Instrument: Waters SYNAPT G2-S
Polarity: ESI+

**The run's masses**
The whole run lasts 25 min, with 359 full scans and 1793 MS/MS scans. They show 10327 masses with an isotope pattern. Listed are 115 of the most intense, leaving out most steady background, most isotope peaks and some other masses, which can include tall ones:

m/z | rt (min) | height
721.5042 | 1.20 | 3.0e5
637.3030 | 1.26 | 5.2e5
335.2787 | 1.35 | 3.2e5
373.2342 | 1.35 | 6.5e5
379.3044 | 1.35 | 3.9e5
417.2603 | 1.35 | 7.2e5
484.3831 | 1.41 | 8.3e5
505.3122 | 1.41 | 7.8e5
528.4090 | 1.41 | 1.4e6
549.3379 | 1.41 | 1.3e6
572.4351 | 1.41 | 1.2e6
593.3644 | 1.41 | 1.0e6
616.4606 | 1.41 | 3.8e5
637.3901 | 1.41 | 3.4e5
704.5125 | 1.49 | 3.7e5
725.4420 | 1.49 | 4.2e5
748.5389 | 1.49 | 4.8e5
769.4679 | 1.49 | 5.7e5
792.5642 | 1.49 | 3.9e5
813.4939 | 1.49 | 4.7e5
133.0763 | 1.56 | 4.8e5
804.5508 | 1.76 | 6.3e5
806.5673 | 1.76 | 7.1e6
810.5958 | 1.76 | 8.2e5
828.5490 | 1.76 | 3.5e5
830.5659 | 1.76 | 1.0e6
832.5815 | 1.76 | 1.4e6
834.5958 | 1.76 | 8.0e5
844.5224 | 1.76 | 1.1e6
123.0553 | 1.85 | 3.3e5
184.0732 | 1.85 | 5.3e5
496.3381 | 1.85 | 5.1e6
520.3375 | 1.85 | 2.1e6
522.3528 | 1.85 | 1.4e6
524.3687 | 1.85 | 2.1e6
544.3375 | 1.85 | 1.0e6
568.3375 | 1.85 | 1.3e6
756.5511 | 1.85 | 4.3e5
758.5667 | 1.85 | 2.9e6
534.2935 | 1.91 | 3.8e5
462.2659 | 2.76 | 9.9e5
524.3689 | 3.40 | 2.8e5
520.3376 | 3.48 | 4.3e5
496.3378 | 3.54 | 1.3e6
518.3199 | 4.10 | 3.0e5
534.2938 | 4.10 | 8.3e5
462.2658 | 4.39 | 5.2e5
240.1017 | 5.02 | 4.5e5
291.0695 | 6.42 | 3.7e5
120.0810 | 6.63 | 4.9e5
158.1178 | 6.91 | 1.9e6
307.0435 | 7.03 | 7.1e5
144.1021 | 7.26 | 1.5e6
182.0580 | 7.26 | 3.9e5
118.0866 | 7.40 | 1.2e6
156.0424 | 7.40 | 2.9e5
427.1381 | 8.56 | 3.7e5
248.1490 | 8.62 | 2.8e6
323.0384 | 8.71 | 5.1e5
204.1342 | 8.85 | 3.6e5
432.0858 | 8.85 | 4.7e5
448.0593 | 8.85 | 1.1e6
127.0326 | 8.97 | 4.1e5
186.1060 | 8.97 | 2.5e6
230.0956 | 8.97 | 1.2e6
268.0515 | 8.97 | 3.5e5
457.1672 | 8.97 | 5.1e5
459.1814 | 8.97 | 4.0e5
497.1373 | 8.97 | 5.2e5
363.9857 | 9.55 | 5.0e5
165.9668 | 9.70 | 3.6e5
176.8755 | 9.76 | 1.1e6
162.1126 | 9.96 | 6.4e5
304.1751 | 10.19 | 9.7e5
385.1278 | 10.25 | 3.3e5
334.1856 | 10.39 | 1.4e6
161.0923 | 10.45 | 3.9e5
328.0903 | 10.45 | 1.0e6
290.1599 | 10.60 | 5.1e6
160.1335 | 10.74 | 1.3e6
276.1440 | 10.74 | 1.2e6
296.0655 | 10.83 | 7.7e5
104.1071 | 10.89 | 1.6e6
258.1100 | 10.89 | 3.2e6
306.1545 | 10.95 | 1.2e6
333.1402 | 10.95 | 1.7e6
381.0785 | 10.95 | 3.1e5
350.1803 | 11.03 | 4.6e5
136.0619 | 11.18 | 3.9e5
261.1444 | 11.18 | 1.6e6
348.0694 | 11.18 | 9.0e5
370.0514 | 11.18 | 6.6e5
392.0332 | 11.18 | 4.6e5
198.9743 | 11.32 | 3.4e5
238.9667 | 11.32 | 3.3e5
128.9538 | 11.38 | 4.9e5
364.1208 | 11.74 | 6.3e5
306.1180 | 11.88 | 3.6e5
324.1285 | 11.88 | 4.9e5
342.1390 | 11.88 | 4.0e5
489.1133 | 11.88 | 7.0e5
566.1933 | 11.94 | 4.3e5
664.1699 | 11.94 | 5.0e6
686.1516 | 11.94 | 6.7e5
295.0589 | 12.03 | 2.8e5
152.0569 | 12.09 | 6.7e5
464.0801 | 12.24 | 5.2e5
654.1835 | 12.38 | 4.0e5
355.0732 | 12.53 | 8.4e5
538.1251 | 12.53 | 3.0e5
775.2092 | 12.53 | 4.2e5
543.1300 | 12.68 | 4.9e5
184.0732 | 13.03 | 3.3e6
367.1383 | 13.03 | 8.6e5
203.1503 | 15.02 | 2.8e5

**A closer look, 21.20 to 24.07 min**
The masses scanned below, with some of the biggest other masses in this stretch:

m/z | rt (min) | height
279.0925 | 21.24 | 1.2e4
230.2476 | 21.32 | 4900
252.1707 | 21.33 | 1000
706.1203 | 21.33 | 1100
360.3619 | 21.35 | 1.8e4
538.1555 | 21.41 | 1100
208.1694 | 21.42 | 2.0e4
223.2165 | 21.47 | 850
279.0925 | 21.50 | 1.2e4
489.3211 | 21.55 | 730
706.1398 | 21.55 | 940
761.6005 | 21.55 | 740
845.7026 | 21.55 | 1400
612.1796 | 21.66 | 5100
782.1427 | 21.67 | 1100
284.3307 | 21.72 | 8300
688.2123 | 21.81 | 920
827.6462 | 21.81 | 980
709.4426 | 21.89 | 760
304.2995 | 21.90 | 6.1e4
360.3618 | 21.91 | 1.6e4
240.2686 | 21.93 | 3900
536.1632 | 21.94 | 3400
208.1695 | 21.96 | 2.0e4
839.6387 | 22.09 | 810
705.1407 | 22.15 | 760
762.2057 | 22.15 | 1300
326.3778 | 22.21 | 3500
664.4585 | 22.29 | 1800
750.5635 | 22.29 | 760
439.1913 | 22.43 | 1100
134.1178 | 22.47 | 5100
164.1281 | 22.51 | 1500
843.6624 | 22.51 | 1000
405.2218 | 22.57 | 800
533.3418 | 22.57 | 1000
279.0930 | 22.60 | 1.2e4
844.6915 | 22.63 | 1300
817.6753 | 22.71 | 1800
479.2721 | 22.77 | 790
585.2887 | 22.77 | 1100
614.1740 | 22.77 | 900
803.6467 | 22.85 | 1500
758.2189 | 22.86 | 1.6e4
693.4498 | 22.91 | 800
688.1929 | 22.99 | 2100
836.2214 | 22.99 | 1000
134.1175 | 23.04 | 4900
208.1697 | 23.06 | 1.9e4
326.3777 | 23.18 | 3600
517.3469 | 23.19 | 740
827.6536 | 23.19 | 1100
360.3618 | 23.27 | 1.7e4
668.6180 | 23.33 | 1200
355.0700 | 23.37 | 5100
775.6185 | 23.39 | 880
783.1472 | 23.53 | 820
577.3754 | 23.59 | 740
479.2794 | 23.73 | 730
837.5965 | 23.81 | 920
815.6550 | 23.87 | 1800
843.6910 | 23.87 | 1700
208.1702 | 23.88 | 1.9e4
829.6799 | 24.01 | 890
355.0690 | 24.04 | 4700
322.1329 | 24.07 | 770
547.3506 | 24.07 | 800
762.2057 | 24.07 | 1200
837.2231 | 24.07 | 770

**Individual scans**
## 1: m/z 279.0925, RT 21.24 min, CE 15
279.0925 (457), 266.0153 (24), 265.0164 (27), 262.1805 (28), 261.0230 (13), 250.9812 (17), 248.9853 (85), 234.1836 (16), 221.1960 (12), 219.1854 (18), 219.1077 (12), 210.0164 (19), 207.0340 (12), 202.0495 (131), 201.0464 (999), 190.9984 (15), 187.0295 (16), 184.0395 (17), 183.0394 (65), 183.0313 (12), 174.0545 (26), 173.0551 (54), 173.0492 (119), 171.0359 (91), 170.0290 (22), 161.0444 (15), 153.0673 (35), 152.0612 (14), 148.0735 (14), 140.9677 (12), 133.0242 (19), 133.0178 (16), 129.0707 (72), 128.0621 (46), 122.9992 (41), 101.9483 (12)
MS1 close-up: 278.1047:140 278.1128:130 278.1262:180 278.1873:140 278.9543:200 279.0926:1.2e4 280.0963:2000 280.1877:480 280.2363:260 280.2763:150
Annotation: [M+H]+ of C18H15OP; best candidate, uncertain: Triphenylphosphine oxide, O=P(c1ccccc1)(c1ccccc1)c1ccccc1. This scan alone may not settle the call. (p = 0.58).
Peaks: 122.9992: C6H4OP+ | 201.0464: C12H10OP+ | 279.0925: precursor
Ranked candidates for C18H15OP [M+H]+: 58% Triphenylphosphine oxide, O=P(c1ccccc1)(c1ccccc1)c1ccccc1 | 42% other

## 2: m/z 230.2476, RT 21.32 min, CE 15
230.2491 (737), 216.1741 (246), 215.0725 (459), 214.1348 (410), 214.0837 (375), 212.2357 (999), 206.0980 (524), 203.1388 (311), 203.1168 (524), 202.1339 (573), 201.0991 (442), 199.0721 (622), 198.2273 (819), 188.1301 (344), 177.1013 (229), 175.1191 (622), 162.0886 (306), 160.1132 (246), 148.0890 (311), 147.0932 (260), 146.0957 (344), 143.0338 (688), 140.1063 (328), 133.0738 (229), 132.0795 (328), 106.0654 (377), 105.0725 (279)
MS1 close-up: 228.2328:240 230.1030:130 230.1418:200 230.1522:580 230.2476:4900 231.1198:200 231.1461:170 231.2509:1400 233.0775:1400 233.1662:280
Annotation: Best ion formula, uncertain: C14H32NO+. Some main peaks are unassigned, so the spectrum may be mixed.

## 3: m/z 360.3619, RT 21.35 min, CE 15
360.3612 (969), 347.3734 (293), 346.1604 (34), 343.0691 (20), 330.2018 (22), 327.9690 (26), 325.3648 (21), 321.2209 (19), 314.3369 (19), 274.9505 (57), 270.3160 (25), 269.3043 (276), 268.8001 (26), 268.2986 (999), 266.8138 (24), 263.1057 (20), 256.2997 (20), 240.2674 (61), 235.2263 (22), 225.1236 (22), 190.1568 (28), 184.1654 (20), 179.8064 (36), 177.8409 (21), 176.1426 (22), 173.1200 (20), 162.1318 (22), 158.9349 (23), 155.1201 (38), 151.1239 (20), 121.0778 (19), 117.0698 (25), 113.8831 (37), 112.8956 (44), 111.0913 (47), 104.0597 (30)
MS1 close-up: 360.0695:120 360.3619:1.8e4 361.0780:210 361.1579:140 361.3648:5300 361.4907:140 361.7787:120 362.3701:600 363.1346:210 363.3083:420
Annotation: [M]+ of C25H46N; a weak lead is Cetalkonium, CCCCCCCCCCCCCCCC[N+](C)(C)Cc1ccccc1 or something close to it. (p = 0.58).
Peaks: 240.2674: C16H34N+ | 268.2986: C18H38N+ | 360.3612: precursor

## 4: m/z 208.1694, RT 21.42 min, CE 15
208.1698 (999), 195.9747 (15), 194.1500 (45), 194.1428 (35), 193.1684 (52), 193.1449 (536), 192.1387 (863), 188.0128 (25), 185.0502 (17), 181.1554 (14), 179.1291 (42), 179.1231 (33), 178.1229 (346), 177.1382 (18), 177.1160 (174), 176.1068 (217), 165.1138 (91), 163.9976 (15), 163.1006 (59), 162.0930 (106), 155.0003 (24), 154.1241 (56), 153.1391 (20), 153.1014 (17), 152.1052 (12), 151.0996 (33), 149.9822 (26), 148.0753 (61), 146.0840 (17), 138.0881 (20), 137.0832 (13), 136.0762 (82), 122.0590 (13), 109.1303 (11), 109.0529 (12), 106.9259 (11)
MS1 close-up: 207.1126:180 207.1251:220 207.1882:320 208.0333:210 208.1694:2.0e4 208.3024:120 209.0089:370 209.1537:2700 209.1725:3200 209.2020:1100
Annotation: Best ion formula, uncertain: C13H22NO+. Another ion of the same compound would help confirm this. (p = 0.67).
Peaks: 136.0762: C8H10NO+ | 178.1229: C11H16NO+ | 192.1387: C12H18NO+ | 208.1698: precursor

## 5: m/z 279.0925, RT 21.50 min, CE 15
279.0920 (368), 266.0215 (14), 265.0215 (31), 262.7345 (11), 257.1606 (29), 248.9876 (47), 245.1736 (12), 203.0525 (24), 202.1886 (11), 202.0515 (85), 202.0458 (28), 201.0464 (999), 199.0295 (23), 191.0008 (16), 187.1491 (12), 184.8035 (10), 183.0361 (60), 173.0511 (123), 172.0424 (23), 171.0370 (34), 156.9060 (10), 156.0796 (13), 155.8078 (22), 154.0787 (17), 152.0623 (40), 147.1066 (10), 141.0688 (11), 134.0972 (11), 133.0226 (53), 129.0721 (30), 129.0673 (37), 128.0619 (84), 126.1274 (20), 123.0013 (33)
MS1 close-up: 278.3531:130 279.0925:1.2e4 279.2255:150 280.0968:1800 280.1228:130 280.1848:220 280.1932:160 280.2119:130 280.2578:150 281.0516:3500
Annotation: [M+H]+ of C18H15OP; best candidate, uncertain: Triphenylphosphine oxide, O=P(c1ccccc1)(c1ccccc1)c1ccccc1. This scan alone may not settle the call. (p = 0.69).
Peaks: 201.0464: C12H10OP+ | 279.0920: precursor
Ranked candidates for C18H15OP [M+H]+: 69% Triphenylphosphine oxide, O=P(c1ccccc1)(c1ccccc1)c1ccccc1 | 31% other

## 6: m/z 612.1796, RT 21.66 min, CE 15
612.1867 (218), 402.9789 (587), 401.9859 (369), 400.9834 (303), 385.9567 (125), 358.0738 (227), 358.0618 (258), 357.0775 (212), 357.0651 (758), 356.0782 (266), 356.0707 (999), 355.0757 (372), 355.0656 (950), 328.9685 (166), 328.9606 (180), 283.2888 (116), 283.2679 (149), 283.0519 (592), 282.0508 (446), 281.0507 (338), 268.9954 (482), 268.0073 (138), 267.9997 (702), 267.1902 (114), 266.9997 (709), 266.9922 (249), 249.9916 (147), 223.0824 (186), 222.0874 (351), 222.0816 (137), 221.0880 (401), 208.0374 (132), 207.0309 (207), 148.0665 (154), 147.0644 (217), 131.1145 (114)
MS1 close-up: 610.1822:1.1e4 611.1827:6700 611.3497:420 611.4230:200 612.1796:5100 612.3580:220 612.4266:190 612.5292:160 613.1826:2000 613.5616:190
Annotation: Reads as siloxane background ion. This scan alone may not settle the call. (p = 0.93)

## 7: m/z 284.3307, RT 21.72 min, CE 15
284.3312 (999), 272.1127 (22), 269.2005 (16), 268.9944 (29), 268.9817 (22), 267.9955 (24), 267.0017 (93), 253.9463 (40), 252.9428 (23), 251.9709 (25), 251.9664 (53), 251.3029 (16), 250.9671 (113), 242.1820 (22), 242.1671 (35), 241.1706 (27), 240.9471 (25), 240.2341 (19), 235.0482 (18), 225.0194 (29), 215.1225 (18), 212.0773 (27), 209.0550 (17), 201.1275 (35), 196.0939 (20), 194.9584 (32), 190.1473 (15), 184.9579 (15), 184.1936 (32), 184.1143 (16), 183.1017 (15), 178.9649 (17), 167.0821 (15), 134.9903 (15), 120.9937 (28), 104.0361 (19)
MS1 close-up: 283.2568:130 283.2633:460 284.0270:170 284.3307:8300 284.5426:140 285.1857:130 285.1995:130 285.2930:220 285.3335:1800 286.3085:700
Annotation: Best ion formula, uncertain: C19H42N+. This scan alone may not settle the call.

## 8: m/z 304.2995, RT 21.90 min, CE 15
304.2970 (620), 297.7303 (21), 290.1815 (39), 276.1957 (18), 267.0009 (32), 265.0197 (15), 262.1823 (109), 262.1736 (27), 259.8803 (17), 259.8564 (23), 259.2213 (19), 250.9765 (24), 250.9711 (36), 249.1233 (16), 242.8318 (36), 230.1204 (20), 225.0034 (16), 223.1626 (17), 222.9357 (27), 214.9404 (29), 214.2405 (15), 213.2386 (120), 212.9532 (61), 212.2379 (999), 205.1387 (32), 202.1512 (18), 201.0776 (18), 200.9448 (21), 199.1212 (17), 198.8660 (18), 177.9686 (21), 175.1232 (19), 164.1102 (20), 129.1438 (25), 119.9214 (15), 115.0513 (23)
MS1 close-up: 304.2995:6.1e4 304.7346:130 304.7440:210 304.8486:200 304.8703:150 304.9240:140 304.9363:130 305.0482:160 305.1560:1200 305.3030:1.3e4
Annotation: [M]+ of C21H38N; a weak lead is Benzododecinium, CCCCCCCCCCCC[N+](C)(C)Cc1ccccc1 or something close to it. (p = 0.56).
Peaks: 212.2379: C14H30N+ | 304.2970: precursor
Ranked candidates for C21H38N [M]+: 35% Benzododecinium, CCCCCCCCCCCC[N+](C)(C)Cc1ccccc1 | 65% other

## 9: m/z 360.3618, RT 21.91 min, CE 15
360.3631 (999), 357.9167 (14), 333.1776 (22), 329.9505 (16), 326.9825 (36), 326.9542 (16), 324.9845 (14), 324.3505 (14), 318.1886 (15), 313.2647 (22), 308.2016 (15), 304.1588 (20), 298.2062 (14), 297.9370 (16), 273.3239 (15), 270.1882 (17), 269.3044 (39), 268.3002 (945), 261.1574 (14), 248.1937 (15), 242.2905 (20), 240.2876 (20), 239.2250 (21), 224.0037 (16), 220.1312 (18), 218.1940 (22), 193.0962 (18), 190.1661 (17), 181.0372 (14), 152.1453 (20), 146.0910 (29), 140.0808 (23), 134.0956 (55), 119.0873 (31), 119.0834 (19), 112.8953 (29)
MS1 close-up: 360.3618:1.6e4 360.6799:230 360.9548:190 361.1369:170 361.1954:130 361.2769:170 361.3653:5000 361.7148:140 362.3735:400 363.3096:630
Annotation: [M]+ of C25H46N; a weak lead is Cetalkonium, CCCCCCCCCCCCCCCC[N+](C)(C)Cc1ccccc1 or something close to it. (p = 0.58).
Peaks: 134.0956: C9H12N+ | 268.3002: C18H38N+ | 360.3631: precursor

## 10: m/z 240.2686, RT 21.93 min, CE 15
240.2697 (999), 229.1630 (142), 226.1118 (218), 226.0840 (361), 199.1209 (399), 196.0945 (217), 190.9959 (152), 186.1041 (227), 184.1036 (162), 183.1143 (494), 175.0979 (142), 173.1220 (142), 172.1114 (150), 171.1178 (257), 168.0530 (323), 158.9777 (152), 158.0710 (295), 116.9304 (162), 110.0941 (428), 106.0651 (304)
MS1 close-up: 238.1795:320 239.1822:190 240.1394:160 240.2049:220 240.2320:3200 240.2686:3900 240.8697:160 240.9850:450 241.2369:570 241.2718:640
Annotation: Best ion formula, uncertain: C16H34N+. This scan alone may not settle the call. Some main peaks are unassigned, so the spectrum may be mixed. The spectrum may be mixed.

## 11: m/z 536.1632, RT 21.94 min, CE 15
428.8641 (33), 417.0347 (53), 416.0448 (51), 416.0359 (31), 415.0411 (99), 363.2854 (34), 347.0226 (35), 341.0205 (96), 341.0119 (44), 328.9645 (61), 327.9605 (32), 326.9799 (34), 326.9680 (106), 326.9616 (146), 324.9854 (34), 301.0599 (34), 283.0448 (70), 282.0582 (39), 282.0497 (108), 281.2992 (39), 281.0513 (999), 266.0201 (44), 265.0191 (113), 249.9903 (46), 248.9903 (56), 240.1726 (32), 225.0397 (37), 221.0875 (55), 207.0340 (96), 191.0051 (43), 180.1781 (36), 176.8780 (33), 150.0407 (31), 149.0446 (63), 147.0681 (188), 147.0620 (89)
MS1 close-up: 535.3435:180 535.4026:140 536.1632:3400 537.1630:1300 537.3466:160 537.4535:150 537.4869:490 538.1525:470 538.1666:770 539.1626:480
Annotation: Reads as siloxane background ion. (p = 0.95)

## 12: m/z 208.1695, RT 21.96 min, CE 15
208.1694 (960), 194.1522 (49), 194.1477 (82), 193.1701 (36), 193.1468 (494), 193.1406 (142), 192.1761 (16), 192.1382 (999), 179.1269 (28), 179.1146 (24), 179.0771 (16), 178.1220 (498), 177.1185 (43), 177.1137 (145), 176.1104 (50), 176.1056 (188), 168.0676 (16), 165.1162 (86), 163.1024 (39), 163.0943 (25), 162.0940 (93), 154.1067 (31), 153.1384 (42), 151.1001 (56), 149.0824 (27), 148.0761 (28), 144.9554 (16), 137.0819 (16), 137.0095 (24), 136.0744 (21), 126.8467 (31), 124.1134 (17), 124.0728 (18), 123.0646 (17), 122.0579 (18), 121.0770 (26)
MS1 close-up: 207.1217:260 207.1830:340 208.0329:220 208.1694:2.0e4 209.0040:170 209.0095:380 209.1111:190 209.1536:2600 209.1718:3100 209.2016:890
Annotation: Best ion formula, uncertain: C13H22NO+. Another ion of the same compound would help confirm this. (p = 0.51).
Peaks: 178.1220: C11H16NO+ | 192.1382: C12H18NO+ | 193.1468: C12H19NO+• | 208.1694: precursor

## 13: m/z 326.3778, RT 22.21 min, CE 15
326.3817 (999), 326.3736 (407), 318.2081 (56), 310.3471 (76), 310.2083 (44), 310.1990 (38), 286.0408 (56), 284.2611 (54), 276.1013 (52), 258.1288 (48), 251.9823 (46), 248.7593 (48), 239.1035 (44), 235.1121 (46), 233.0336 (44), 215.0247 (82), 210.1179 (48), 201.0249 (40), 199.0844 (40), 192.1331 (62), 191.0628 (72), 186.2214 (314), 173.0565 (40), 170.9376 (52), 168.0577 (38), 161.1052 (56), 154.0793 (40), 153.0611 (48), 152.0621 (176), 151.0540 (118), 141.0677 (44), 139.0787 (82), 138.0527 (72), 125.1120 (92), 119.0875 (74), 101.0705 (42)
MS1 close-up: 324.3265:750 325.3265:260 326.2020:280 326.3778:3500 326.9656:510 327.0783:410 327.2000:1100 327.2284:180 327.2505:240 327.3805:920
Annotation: Best ion formula, uncertain: C22H48N+.

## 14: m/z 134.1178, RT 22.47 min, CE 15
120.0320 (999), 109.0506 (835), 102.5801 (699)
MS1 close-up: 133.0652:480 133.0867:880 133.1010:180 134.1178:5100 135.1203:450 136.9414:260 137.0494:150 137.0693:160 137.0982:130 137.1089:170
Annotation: Best ion formula, uncertain: C6H16NO2+. This scan alone may not settle the call. Some main peaks are unassigned, so the spectrum may be mixed.

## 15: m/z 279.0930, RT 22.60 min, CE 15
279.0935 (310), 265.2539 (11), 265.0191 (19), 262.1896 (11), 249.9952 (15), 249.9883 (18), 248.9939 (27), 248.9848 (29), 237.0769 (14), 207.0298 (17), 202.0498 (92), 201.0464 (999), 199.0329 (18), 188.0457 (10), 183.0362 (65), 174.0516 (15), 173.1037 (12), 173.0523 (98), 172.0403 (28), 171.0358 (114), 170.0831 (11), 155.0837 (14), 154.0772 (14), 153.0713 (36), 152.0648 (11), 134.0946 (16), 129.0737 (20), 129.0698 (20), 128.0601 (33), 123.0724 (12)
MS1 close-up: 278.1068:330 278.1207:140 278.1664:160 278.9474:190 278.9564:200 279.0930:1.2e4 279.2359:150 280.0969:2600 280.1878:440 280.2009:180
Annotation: [M+H]+ of C18H15OP; best candidate, uncertain: Triphenylphosphine oxide, O=P(c1ccccc1)(c1ccccc1)c1ccccc1. This scan alone may not settle the call. (p = 0.58).
Peaks: 201.0464: C12H10OP+ | 279.0935: precursor
Ranked candidates for C18H15OP [M+H]+: 58% Triphenylphosphine oxide, O=P(c1ccccc1)(c1ccccc1)c1ccccc1 | 42% other

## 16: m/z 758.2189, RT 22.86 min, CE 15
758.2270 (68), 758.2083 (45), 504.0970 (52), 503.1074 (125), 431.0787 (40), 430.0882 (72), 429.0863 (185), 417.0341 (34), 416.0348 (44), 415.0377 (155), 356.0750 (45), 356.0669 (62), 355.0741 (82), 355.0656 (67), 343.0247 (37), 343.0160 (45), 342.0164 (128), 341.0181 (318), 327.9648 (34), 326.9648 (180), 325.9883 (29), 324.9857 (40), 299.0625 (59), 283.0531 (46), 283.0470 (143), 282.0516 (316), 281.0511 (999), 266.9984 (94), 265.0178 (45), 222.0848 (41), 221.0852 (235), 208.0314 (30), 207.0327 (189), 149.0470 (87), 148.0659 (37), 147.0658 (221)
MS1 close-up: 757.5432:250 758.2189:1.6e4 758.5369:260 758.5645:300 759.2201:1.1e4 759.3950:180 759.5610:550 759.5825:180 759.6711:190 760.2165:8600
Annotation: Reads as siloxane background ion. (p = 0.95)

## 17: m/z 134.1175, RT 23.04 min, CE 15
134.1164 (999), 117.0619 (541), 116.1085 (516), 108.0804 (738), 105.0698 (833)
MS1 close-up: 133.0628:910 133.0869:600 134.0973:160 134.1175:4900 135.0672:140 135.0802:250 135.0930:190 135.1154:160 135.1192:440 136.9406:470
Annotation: Best ion formula, uncertain: C6H16NO2+.

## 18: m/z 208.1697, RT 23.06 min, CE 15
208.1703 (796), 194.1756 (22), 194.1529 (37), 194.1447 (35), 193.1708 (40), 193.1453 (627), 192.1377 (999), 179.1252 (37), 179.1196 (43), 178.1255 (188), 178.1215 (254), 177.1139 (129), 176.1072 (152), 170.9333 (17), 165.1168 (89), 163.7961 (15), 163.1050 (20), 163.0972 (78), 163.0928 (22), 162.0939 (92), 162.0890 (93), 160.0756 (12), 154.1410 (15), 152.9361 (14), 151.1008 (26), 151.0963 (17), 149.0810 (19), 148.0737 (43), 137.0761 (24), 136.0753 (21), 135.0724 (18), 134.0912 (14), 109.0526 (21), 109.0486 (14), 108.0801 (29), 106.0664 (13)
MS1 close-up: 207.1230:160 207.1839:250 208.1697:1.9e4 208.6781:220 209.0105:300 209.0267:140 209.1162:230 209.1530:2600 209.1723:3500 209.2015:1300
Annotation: Candidate ion formulas, none certain: C13H22NO+, score 0.48.

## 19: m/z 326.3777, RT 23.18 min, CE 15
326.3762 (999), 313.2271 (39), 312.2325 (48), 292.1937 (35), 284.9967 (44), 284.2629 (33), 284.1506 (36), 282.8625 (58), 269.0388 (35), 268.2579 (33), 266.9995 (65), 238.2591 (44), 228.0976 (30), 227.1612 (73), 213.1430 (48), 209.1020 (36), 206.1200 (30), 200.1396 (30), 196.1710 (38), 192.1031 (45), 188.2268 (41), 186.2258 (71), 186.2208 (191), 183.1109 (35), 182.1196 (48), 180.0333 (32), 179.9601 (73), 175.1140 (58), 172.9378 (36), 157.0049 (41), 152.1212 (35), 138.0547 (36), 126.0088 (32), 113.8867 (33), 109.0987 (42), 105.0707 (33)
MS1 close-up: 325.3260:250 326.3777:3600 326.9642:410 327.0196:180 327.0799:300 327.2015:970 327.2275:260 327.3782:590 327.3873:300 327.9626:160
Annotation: Best ion formula, uncertain: C22H48N+.

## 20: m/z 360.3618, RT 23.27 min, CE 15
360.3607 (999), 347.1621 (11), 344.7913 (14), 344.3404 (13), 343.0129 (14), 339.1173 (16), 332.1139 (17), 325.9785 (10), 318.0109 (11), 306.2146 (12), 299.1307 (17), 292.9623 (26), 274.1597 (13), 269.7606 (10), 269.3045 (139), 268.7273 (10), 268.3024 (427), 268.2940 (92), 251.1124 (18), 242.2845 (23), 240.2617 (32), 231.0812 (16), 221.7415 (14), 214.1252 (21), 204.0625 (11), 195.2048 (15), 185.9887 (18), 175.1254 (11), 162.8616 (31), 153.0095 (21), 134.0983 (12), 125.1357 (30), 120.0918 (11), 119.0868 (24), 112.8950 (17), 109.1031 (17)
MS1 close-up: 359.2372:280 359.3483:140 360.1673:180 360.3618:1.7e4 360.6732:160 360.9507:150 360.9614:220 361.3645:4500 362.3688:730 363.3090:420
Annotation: Best ion formula, uncertain: C25H46N+.

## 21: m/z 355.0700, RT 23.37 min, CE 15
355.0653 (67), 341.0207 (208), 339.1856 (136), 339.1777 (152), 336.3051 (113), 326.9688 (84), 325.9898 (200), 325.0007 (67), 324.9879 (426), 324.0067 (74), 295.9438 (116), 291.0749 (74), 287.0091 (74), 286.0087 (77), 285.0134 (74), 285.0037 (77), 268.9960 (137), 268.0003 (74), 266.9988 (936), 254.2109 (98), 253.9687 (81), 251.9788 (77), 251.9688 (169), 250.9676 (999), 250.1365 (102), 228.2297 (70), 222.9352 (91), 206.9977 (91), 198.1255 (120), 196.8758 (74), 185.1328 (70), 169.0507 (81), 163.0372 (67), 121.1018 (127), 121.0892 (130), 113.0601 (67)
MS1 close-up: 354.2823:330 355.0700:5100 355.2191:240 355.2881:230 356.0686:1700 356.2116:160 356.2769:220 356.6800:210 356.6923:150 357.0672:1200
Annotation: Low-mass fragments fit 121.1018 C9H13+, 113.0601 C6H9O2+.

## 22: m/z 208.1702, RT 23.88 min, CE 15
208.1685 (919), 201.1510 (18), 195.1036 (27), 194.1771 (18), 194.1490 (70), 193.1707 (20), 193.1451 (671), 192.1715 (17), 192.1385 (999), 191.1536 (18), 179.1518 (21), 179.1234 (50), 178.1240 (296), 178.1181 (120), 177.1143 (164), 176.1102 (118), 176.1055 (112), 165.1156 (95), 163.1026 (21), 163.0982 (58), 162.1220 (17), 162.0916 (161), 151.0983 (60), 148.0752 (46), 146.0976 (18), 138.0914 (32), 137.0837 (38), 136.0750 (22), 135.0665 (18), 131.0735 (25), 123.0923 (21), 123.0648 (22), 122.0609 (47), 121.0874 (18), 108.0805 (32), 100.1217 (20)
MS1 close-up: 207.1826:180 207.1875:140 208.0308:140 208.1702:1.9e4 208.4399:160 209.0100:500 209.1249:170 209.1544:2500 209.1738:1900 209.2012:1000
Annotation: Best ion formula, uncertain: C13H22NO+. (p = 0.57).
Peaks: 122.0609: C7H8NO+ | 192.1385: C12H18NO+ | 193.1451: C12H19NO+• | 208.1685: precursor
Ranked candidates for C13H21NO [M+H]+: 13% CC(C)(C)c1ccc(O)c(C(C)(C)C)n1 (in silico) | 87% other

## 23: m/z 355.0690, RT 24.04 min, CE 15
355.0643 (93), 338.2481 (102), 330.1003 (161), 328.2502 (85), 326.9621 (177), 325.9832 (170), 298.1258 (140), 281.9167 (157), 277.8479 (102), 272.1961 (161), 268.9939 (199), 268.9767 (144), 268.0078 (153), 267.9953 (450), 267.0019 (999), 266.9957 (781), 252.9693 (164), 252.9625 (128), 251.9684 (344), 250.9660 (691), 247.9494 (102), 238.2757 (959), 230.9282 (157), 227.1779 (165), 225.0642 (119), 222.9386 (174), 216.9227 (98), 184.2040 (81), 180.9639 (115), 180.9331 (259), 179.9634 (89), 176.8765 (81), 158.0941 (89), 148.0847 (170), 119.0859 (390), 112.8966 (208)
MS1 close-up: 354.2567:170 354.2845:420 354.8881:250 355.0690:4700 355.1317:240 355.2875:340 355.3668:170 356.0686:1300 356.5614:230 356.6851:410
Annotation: Low-mass fragments fit 119.0859 C9H11+.

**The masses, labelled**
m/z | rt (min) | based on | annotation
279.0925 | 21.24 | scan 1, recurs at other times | tentatively Triphenylphosphine oxide, C18H15OP [M+H]+, usually a lab contaminant (perhaps background, or a peak's tail)
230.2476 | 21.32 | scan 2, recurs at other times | tentatively C14H32NO+ (the spectrum may be mixed) (perhaps background, or a peak's tail)
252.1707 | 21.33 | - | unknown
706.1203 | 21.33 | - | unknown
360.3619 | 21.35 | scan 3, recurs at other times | tentatively Cetalkonium or an isomer, C25H46N [M]+, usually a lab contaminant (perhaps background, or a peak's tail)
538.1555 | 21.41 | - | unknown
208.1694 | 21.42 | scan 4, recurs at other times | tentatively C13H22NO+ (perhaps background, or a peak's tail)
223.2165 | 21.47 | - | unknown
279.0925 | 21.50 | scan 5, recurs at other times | tentatively Triphenylphosphine oxide, C18H15OP [M+H]+, usually a lab contaminant (perhaps background, or a peak's tail)
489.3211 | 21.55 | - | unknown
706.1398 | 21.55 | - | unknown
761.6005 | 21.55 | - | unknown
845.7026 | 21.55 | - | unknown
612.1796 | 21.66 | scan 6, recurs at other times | probably a siloxane background ion (perhaps background, or a peak's tail)
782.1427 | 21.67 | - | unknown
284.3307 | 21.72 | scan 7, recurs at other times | tentatively C19H42N+ (perhaps background, or a peak's tail)
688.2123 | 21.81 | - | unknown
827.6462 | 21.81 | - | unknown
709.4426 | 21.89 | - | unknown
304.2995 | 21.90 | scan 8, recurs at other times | tentatively Benzododecinium or an isomer, C21H38N [M]+, usually a lab contaminant (perhaps background, or a peak's tail)
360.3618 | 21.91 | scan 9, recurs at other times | tentatively Cetalkonium or an isomer, C25H46N [M]+, usually a lab contaminant (perhaps background, or a peak's tail)
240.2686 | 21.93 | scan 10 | tentatively C16H34N+ (the spectrum may be mixed)
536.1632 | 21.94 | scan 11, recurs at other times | probably a siloxane background ion (perhaps background, or a peak's tail)
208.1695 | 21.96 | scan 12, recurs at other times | tentatively C13H22NO+ (perhaps background, or a peak's tail)
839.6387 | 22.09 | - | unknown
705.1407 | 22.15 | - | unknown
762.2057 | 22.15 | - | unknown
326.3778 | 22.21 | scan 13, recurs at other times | tentatively C22H48N+ (perhaps background, or a peak's tail)
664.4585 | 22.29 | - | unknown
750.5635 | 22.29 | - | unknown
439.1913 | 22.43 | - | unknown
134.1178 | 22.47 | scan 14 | tentatively C6H16NO2+ (the spectrum may be mixed)
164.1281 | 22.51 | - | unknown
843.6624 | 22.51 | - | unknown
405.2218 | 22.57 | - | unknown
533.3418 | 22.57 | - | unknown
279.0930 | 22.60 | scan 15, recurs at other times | tentatively Triphenylphosphine oxide, C18H15OP [M+H]+, usually a lab contaminant (perhaps background, or a peak's tail)
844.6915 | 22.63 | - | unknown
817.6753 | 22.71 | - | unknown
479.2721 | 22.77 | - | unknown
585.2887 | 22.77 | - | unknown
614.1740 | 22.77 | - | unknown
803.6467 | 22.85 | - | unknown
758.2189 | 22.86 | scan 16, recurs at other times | probably a siloxane background ion (perhaps background, or a peak's tail)
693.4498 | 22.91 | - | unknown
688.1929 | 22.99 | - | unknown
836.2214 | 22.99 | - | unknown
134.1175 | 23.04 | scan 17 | tentatively C6H16NO2+
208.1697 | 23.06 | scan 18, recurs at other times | unknown (perhaps background, or a peak's tail)
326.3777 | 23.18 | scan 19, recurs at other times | tentatively C22H48N+ (perhaps background, or a peak's tail)
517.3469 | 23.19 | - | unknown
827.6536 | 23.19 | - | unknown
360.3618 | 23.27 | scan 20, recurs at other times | tentatively C25H46N+ (perhaps background, or a peak's tail)
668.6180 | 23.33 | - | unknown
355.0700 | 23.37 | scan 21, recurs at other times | unknown (perhaps background, or a peak's tail)
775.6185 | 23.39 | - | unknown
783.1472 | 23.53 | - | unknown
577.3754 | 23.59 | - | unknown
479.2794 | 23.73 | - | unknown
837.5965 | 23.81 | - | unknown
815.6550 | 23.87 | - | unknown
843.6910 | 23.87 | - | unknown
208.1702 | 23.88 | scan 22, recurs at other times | tentatively C13H22NO+ (perhaps background, or a peak's tail)
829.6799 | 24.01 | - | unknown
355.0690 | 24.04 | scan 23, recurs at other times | unknown (perhaps background, or a peak's tail)
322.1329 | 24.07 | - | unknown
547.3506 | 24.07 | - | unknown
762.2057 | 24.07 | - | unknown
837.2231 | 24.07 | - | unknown